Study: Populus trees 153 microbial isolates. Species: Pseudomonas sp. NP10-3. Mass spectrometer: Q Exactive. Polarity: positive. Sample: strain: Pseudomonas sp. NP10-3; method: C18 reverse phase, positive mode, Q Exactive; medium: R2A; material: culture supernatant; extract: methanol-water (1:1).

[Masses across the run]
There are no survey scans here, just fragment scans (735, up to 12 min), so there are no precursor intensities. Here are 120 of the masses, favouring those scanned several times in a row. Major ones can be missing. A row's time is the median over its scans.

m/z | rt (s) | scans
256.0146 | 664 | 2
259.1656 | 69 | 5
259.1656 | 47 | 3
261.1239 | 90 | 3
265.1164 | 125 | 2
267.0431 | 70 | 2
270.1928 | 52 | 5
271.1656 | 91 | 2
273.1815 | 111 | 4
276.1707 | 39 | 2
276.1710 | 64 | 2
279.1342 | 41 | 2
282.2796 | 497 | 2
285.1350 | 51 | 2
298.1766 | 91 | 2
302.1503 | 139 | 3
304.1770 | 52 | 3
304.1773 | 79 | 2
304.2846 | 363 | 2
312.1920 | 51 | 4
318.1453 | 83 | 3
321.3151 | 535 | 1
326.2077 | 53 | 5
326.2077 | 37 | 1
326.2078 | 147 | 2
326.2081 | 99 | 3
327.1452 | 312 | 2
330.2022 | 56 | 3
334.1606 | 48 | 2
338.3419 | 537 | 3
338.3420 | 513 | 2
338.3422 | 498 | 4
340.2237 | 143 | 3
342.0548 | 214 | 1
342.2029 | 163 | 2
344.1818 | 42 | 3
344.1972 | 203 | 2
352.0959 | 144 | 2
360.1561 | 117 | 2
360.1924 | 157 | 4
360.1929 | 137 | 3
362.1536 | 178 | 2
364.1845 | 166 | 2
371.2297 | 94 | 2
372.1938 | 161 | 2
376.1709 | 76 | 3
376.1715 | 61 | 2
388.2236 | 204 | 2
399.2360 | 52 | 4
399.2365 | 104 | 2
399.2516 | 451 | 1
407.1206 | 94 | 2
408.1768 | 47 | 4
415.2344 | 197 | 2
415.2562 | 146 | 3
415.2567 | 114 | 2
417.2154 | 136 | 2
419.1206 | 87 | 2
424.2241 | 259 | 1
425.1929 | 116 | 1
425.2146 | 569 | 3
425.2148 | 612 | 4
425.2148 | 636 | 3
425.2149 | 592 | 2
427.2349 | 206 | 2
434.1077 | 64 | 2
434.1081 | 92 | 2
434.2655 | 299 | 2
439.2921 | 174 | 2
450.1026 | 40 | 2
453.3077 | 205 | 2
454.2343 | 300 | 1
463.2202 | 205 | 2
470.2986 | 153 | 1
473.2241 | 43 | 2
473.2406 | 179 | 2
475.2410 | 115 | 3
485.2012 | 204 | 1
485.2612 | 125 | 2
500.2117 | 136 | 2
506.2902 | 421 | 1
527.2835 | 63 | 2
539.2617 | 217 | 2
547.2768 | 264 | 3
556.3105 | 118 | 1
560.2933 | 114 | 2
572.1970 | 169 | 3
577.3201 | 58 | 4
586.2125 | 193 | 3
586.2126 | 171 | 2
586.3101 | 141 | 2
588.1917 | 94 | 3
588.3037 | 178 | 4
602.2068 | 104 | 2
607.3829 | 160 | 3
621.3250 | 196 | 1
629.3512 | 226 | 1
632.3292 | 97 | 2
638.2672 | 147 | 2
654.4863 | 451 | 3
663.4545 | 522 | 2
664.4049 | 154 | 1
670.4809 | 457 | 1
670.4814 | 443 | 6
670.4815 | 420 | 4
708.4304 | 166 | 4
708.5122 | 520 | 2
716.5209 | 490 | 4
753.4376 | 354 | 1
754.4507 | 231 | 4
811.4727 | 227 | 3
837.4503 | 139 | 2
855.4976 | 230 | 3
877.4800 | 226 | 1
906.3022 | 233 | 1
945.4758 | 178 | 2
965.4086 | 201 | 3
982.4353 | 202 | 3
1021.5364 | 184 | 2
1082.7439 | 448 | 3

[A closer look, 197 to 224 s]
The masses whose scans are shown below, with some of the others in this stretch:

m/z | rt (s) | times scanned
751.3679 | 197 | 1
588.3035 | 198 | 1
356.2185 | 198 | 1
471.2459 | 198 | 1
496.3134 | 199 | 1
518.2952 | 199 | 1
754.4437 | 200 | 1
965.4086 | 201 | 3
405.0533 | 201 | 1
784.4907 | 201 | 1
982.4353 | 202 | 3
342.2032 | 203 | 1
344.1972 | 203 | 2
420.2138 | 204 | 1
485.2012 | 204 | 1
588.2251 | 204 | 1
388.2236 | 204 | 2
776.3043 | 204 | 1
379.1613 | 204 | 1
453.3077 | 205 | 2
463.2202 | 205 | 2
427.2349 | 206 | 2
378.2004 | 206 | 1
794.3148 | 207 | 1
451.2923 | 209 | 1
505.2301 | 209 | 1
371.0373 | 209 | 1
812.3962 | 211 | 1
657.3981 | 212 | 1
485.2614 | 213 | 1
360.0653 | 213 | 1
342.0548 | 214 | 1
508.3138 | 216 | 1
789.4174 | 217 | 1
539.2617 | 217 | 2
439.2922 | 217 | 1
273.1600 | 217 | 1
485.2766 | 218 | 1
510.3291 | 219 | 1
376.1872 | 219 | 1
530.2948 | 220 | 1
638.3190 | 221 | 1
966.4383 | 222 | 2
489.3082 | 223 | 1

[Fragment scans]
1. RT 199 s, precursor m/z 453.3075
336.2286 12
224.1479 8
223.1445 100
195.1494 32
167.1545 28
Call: Likely formula C23H40N4O5 ([M+H]+, ion C23H41N4O5+).
Annotated peaks: 167.1545: C10H19N2+; 195.1494: C11H19N2O+; 223.1445: C12H19N2O2+; 336.2286: C18H30N3O3+

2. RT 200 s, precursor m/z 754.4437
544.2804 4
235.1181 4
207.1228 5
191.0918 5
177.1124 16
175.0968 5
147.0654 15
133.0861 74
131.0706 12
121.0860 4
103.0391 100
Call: Likely formula C32H64O18 ([M+NH4]+, ion C32H68NO18+).
Annotated peaks: 103.0391: C4H7O3+; 121.0860: C5H13O3+; 131.0706: C6H11O3+; 133.0861: C6H13O3+; 147.0654: C6H11O4+; 175.0968: C8H15O4+; 177.1124: C8H17O4+; 191.0918: C8H15O5+; 207.1228: C9H19O5+; 235.1181: C10H19O6+

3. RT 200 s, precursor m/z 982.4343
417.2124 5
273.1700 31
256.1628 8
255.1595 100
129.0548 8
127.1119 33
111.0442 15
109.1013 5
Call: Fragments with one fitting formula: 129.0548 C6H9O3+, 127.1119 C8H15O+, 111.0442 C6H7O2+. Formula: undetermined. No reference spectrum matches.

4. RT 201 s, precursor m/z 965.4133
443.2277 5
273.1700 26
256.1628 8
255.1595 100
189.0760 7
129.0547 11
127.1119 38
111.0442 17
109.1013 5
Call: Fragments with one fitting formula: 129.0547 C6H9O3+, 127.1119 C8H15O+, 111.0442 C6H7O2+, 109.1013 C8H13+. Formula: undetermined. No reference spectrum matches.

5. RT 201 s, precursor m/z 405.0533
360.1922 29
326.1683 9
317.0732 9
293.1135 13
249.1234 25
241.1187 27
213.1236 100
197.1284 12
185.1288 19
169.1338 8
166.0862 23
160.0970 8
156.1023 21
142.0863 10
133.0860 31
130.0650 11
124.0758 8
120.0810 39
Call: Fragments with one fitting formula: 169.1338 C9H17N2O+, 160.0970 C7H14NO3+, 156.1023 C8H14NO2+, 142.0863 C7H12NO2+, 133.0860 C6H13O3+, 130.0650 C9H8N+, 124.0758 C7H10NO+, 120.0810 C8H10N+. Formula: undetermined. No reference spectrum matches.

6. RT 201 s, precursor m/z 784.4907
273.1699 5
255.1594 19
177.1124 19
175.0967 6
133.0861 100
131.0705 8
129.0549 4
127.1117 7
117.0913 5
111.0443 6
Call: Tentatively HO-PEG17-OH, OCCOCCOCCOCCOCCOCCOCCOCCOCCOCCOCCOCCOCCOCCOCCOCCOCCO (C34H70O18, [M+NH4]+). Class: Organooxygen compounds.
Annotated peaks: 111.0443: C6H7O2+; 117.0913: C6H13O2+; 127.1117: C8H15O+; 129.0549: C6H9O3+; 131.0705: C6H11O3+; 133.0861: C6H13O3+; 175.0967: C8H15O4+; 177.1124: C8H17O4+; 255.1594: C14H23O4+; 273.1699: C14H25O5+
Candidates for C34H70O18 [M+NH4]+, with the chance of each: HO-PEG17-OH, OCCOCCOCCOCCOCCOCCOCCOCCOCCOCCOCCOCCOCCOCCOCCOCCOCCO (55%); none of these (45%)

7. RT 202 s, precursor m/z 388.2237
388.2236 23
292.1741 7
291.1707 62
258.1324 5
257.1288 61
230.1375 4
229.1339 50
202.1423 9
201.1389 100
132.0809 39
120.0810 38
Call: Likely formula C21H29N3O4 ([M+H]+, ion C21H30N3O4+). Class: Carboxylic acids and derivatives.
Annotated peaks: 120.0810: C8H10N+; 132.0809: C9H10N+; 201.1389: C13H17N2+; 229.1339: C14H17N2O+; 257.1288: C15H17N2O2+; 291.1707: C16H23N2O3+ (C5H7NO lost); 388.2236: C21H30N3O4+ (precursor)

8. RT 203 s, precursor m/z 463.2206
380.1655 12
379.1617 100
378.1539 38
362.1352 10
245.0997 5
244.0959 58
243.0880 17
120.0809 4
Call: Formula: undetermined. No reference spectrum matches.

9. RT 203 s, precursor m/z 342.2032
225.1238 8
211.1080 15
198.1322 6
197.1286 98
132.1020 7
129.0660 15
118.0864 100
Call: Tentative composition C16H28N3O5+.
Annotated peaks: 118.0864: C5H12NO2+; 129.0660: C5H9N2O2+; 132.1020: C6H14NO2+; 197.1286: C10H17N2O2+; 211.1080: C10H15N2O3+; 225.1238: C11H17N2O3+

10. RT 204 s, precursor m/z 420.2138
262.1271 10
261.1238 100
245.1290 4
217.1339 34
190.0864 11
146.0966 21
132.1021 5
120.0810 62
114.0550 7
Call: Likely formula C21H29N3O6 ([M+H]+, ion C21H30N3O6+).
Annotated peaks: 114.0550: C5H8NO2+; 120.0810: C8H10N+; 132.1021: C6H14NO2+; 146.0966: C10H12N+; 190.0864: C11H12NO2+; 217.1339: C13H17N2O+; 245.1290: C14H17N2O2+; 261.1238: C14H17N2O3+

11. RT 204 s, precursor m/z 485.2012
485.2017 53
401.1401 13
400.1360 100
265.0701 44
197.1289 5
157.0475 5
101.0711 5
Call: Formula candidates: C22H30N4NaO7+ 0.09. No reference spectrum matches.

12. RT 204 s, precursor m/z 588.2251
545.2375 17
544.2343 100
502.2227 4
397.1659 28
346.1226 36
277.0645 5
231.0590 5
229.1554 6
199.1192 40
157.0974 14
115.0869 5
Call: Losses from the precursor: CO2 to 544.2343. Fragments with one fitting formula: 157.0974 C7H13N2O2+, 115.0869 C5H11N2O+. Formula: undetermined. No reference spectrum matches.

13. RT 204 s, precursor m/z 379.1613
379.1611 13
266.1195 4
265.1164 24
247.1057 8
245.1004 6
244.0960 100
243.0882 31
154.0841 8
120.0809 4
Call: Tentatively 1,5-dihydroriboflavin, Cc1cc2c(cc1C)N(CC(O)C(O)C(O)CO)c1[nH]c(=O)[nH]c(=O)c1N2 (C17H22N4O6, [M+H]+).
Annotated peaks: 120.0809: C8H10N+; 243.0882: C12H11N4O2+; 244.0960: C12H12N4O2+•; 379.1611: C17H23N4O6+ (precursor)
Candidates for C17H22N4O6 [M+H]+, with the chance of each: 1,5-dihydroriboflavin, Cc1cc2c(cc1C)N(CC(O)C(O)C(O)CO)c1[nH]c(=O)[nH]c(=O)c1N2 (51%); none of these (49%)

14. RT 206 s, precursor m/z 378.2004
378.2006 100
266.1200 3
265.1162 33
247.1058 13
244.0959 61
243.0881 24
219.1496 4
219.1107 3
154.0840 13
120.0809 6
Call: Likely formula C17H29N3O5 ([M+Na]+, ion C17H29N3NaO5+).

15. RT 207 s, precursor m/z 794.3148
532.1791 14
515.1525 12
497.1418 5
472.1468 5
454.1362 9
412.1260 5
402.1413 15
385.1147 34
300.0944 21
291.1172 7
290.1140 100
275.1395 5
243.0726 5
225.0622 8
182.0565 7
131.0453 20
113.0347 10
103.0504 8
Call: Fragments with one fitting formula: 113.0347 C4H5N2O2+, 103.0504 C3H7N2O2+. Formula: undetermined. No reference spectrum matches.

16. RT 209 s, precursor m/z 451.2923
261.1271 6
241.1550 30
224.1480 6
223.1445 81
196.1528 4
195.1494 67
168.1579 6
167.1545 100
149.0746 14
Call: Tentative composition C23H39N4O5+.
Annotated peaks: 167.1545: C10H19N2+; 195.1494: C11H19N2O+; 223.1445: C12H19N2O2+; 241.1550: C12H21N2O3+

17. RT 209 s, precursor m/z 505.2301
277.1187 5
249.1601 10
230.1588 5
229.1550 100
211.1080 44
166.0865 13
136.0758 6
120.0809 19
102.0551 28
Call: Tentative composition C24H33N4O8+.
Annotated peaks: 102.0551: C4H8NO2+; 120.0809: C8H10N+; 136.0758: C8H10NO+; 166.0865: C9H12NO2+; 211.1080: C10H15N2O3+; 229.1550: C11H21N2O3+; 249.1601: C14H21N2O2+; 277.1187: C14H17N2O4+

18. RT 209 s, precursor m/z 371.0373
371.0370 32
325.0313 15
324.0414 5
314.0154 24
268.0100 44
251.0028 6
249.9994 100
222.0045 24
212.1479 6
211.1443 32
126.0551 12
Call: Tentative composition C14H15N2O6S2+.
Annotated peaks: 126.0551: C6H8NO2+; 249.9994: C11H8NO2S2+; 268.0100: C11H10NO3S2+; 314.0154: C12H12NO5S2+ (C2H3NO lost); 325.0313: C13H13N2O4S2+ (CH2O2 lost); 371.0370: C14H15N2O6S2+ (precursor)

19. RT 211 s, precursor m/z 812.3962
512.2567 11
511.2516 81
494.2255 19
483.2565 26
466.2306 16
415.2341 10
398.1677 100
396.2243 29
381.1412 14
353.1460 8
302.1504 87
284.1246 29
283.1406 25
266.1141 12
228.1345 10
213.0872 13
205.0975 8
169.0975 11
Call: Likely formula C38H53N9O11 ([M+H]+, ion C38H54N9O11+).
Annotated peaks: 169.0975: C8H13N2O2+; 205.0975: C11H13N2O2+; 213.0872: C9H13N2O4+; 228.1345: C10H18N3O3+; 266.1141: C12H16N3O4+; 283.1406: C12H19N4O4+; 284.1246: C12H18N3O5+; 302.1504: C16H20N3O3+; 511.2516: C22H35N6O8+

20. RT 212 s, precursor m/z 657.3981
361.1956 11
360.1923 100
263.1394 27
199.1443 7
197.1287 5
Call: [M+H]+ of C34H52N6O7; probably CC(C)C(N)C(=O)NC(C(=O)NC(C(=O)N1CCCC1C(=O)N1CCCC1C(=O)NC(Cc1ccccc1)C(=O)O)C(C)C)C(C)C or a near isomer. Class: Polypeptides.
Annotated peaks: 197.1287: C10H17N2O2+; 199.1443: C10H19N2O2+; 263.1394: C14H19N2O3+; 360.1923: C19H26N3O4+

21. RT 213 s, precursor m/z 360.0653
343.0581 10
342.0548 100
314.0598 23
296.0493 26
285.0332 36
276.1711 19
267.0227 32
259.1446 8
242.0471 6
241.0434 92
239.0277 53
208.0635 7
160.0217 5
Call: Likely Indolokine A8, O=C(O)CNC(=O)C1=NC(C(=O)O)=C(c2c[nH]c3ccccc23)SC1 (C16H13N3O5S, [M+H]+). Class: Carboxylic acids and derivatives.
Annotated peaks: 160.0217: C9H6NS+; 239.0277: C13H7N2OS+; 241.0434: C13H9N2OS+; 285.0332: C14H9N2O3S+ (*C(=O)C1=NC(C(=O)O)=C(c2c[nH]c3ccccc23)SC1); 296.0493: C15H10N3O2S+ (CH2O2 + H2O lost); 314.0598: C15H12N3O3S+ (CH2O2 lost); 342.0548: C16H12N3O4S+ (H2O lost)
Candidates for C16H13N3O5S [M+H]+, with the chance of each: Indolokine A8, O=C(O)CNC(=O)C1=NC(C(=O)O)=C(c2c[nH]c3ccccc23)SC1 (74%); none of these (26%)

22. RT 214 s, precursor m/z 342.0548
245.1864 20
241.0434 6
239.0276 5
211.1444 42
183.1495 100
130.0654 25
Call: Tentative composition C16H12N3O4S+. Much of the strong signal is not assigned to this ion.

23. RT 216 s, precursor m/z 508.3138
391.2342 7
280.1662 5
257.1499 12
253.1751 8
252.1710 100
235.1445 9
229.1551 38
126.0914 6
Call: Tentatively Syringolin C, CCC(C)C(NC(=O)NC(C(=O)O)C(C)C)C(=O)NC1C=CCCNC(=O)C=CC(C(C)C)NC1=O or a related isomer (C25H41N5O6, [M+H]+). Class: Carboxylic acids and derivatives.
Annotated peaks: 126.0914: C7H12NO+; 229.1551: C11H21N2O3+; 235.1445: C13H19N2O2+; 252.1710: C13H22N3O2+; 257.1499: C12H21N2O4+; 280.1662: C14H22N3O3+; 391.2342: C20H31N4O4+

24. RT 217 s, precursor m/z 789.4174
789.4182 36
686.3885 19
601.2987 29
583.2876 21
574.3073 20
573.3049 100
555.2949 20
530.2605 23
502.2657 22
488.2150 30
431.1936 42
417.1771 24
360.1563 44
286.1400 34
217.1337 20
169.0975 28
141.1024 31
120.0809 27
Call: Tentative composition C37H57N8O11+.
Annotated peaks: 120.0809: C8H10N+; 141.1024: C7H13N2O+; 169.0975: C8H13N2O2+; 217.1337: C13H17N2O+; 286.1400: C12H20N3O5+; 601.2987: C29H41N6O8+; 686.3885: C34H52N7O8+; 789.4182: C37H57N8O11+ (precursor)

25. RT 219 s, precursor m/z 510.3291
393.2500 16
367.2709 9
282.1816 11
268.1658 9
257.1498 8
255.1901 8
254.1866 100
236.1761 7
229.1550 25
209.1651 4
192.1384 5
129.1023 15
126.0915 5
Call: Tentatively Syringolin H, CCC(C)C(NC(=O)NC(C(=O)O)C(C)C)C(=O)NC1CCCCNC(=O)C=CC(C(C)C)NC1=O or a related isomer (C25H43N5O6, [M+H]+). Class: Carboxylic acids and derivatives.
Annotated peaks: 126.0915: C7H12NO+; 129.1023: C6H13N2O+; 192.1384: C12H18NO+; 209.1651: C12H21N2O+; 229.1550: C11H21N2O3+; 236.1761: C13H22N3O+; 254.1866: C13H24N3O2+; 257.1498: C12H21N2O4+; 268.1658: C13H22N3O3+; 282.1816: C14H24N3O3+; 367.2709: C19H35N4O3+; 393.2500: C20H33N4O4+
Candidates for C25H43N5O6 [M+H]+, with the chance of each: Syringolin H, CCC(C)C(NC(=O)NC(C(=O)O)C(C)C)C(=O)NC1CCCCNC(=O)C=CC(C(C)C)NC1=O (30%); none of these (70%)

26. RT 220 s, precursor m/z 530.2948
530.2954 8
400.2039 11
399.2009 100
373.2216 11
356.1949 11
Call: Comes out with scan 23, and the two masses fit one molecule, C25H41N5O6, as [M+H]+ there and [M+Na]+ here. That would make the ion C25H41N5NaO6+.
Annotated peaks: 356.1949: C18H27N3NaO3+; 373.2216: C18H30N4NaO3+; 399.2009: C19H28N4NaO4+; 530.2954: C25H41N5NaO6+ (precursor)
Candidates for C25H41N5O6 [M+Na]+, with the chance of each: COC(=O)C(NC(=O)NC(C(=O)NC1C=CCCNC(=O)C=CC(C(C)C)NC1=O)C(C)C)C(C)C (in silico) (14%); Syringolin D, CCC(C)C(NC(=O)NC(C(=O)NC1C=CCCNC(=O)C=CC(C(C)C)NC1=O)C(C)C)C(=O)O (8%); none of these (78%)

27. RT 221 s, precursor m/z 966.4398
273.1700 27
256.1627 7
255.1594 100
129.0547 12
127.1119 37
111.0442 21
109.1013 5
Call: Fragments with one fitting formula: 129.0547 C6H9O3+, 127.1119 C8H15O+, 111.0442 C6H7O2+, 109.1013 C8H13+. Formula: undetermined. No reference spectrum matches.

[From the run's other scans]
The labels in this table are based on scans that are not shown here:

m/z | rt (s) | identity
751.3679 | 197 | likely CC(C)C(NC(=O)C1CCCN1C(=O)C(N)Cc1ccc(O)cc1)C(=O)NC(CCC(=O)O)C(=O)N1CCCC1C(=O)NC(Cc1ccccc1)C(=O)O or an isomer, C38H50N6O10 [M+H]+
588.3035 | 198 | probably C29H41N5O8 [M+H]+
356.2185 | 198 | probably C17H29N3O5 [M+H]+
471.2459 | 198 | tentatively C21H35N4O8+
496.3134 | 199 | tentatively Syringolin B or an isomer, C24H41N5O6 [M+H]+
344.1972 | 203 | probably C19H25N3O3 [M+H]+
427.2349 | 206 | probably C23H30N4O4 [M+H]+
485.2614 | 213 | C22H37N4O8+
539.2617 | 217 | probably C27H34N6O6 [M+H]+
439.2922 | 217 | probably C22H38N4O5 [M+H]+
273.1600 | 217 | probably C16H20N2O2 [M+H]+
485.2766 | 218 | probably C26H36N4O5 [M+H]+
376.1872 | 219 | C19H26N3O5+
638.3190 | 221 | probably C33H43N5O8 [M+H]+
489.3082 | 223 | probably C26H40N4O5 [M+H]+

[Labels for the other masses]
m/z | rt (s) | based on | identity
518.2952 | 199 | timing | probably [M+Na]+ of the molecule that gives 496.3134 (tentatively Syringolin B or an isomer)
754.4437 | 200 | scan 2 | probably C32H64O18 [M+NH4]+
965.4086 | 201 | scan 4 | not assigned
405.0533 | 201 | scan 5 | not assigned
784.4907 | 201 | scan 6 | tentatively HO-PEG17-OH, C34H70O18 [M+NH4]+, usually a lab contaminant
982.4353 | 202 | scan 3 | not assigned
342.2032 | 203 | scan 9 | tentatively C16H28N3O5+
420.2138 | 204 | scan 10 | probably C21H29N3O6 [M+H]+
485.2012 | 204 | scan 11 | not assigned
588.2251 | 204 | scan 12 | not assigned
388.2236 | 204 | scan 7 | probably C21H29N3O4 [M+H]+
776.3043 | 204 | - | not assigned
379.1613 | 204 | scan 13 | tentatively 1,5-dihydroriboflavin, C17H22N4O6 [M+H]+
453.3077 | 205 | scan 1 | probably C23H40N4O5 [M+H]+
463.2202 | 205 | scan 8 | not assigned
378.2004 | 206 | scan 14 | probably C17H29N3O5 [M+Na]+
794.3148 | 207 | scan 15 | not assigned
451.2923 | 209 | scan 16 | tentatively C23H39N4O5+
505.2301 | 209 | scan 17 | tentatively C24H33N4O8+
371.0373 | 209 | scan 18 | tentatively C14H15N2O6S2+
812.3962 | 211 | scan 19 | probably C38H53N9O11 [M+H]+
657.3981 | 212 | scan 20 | likely CC(C)C(N)C(=O)NC(C(=O)NC(C(=O)N1CCCC1C(=O)N1CCCC1C(=O)NC(Cc1ccccc1)C(=O)O)C(C)C)C(C)C or an isomer, C34H52N6O7 [M+H]+
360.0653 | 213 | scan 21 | likely Indolokine A8, C16H13N3O5S [M+H]+
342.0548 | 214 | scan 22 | tentatively C16H12N3O4S+ (the spectrum may be mixed)
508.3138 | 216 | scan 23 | tentatively Syringolin C or an isomer, C25H41N5O6 [M+H]+
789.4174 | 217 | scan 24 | tentatively C37H57N8O11+
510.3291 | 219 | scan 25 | tentatively Syringolin H or an isomer, C25H43N5O6 [M+H]+
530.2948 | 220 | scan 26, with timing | probably [M+Na]+ of the molecule that gives 508.3138 (tentatively Syringolin C or an isomer)
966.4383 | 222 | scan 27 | not assigned

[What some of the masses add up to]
- At 199 s, 2 masses probably come from one molecule, tentatively Syringolin B or an isomer (C24H41N5O6): 496.3134 [M+H]+ and 518.2952 [M+Na]+.
- At 216 s, 2 masses probably come from one molecule, tentatively Syringolin C or an isomer (C25H41N5O6): 508.3138 [M+H]+ and 530.2948 [M+Na]+.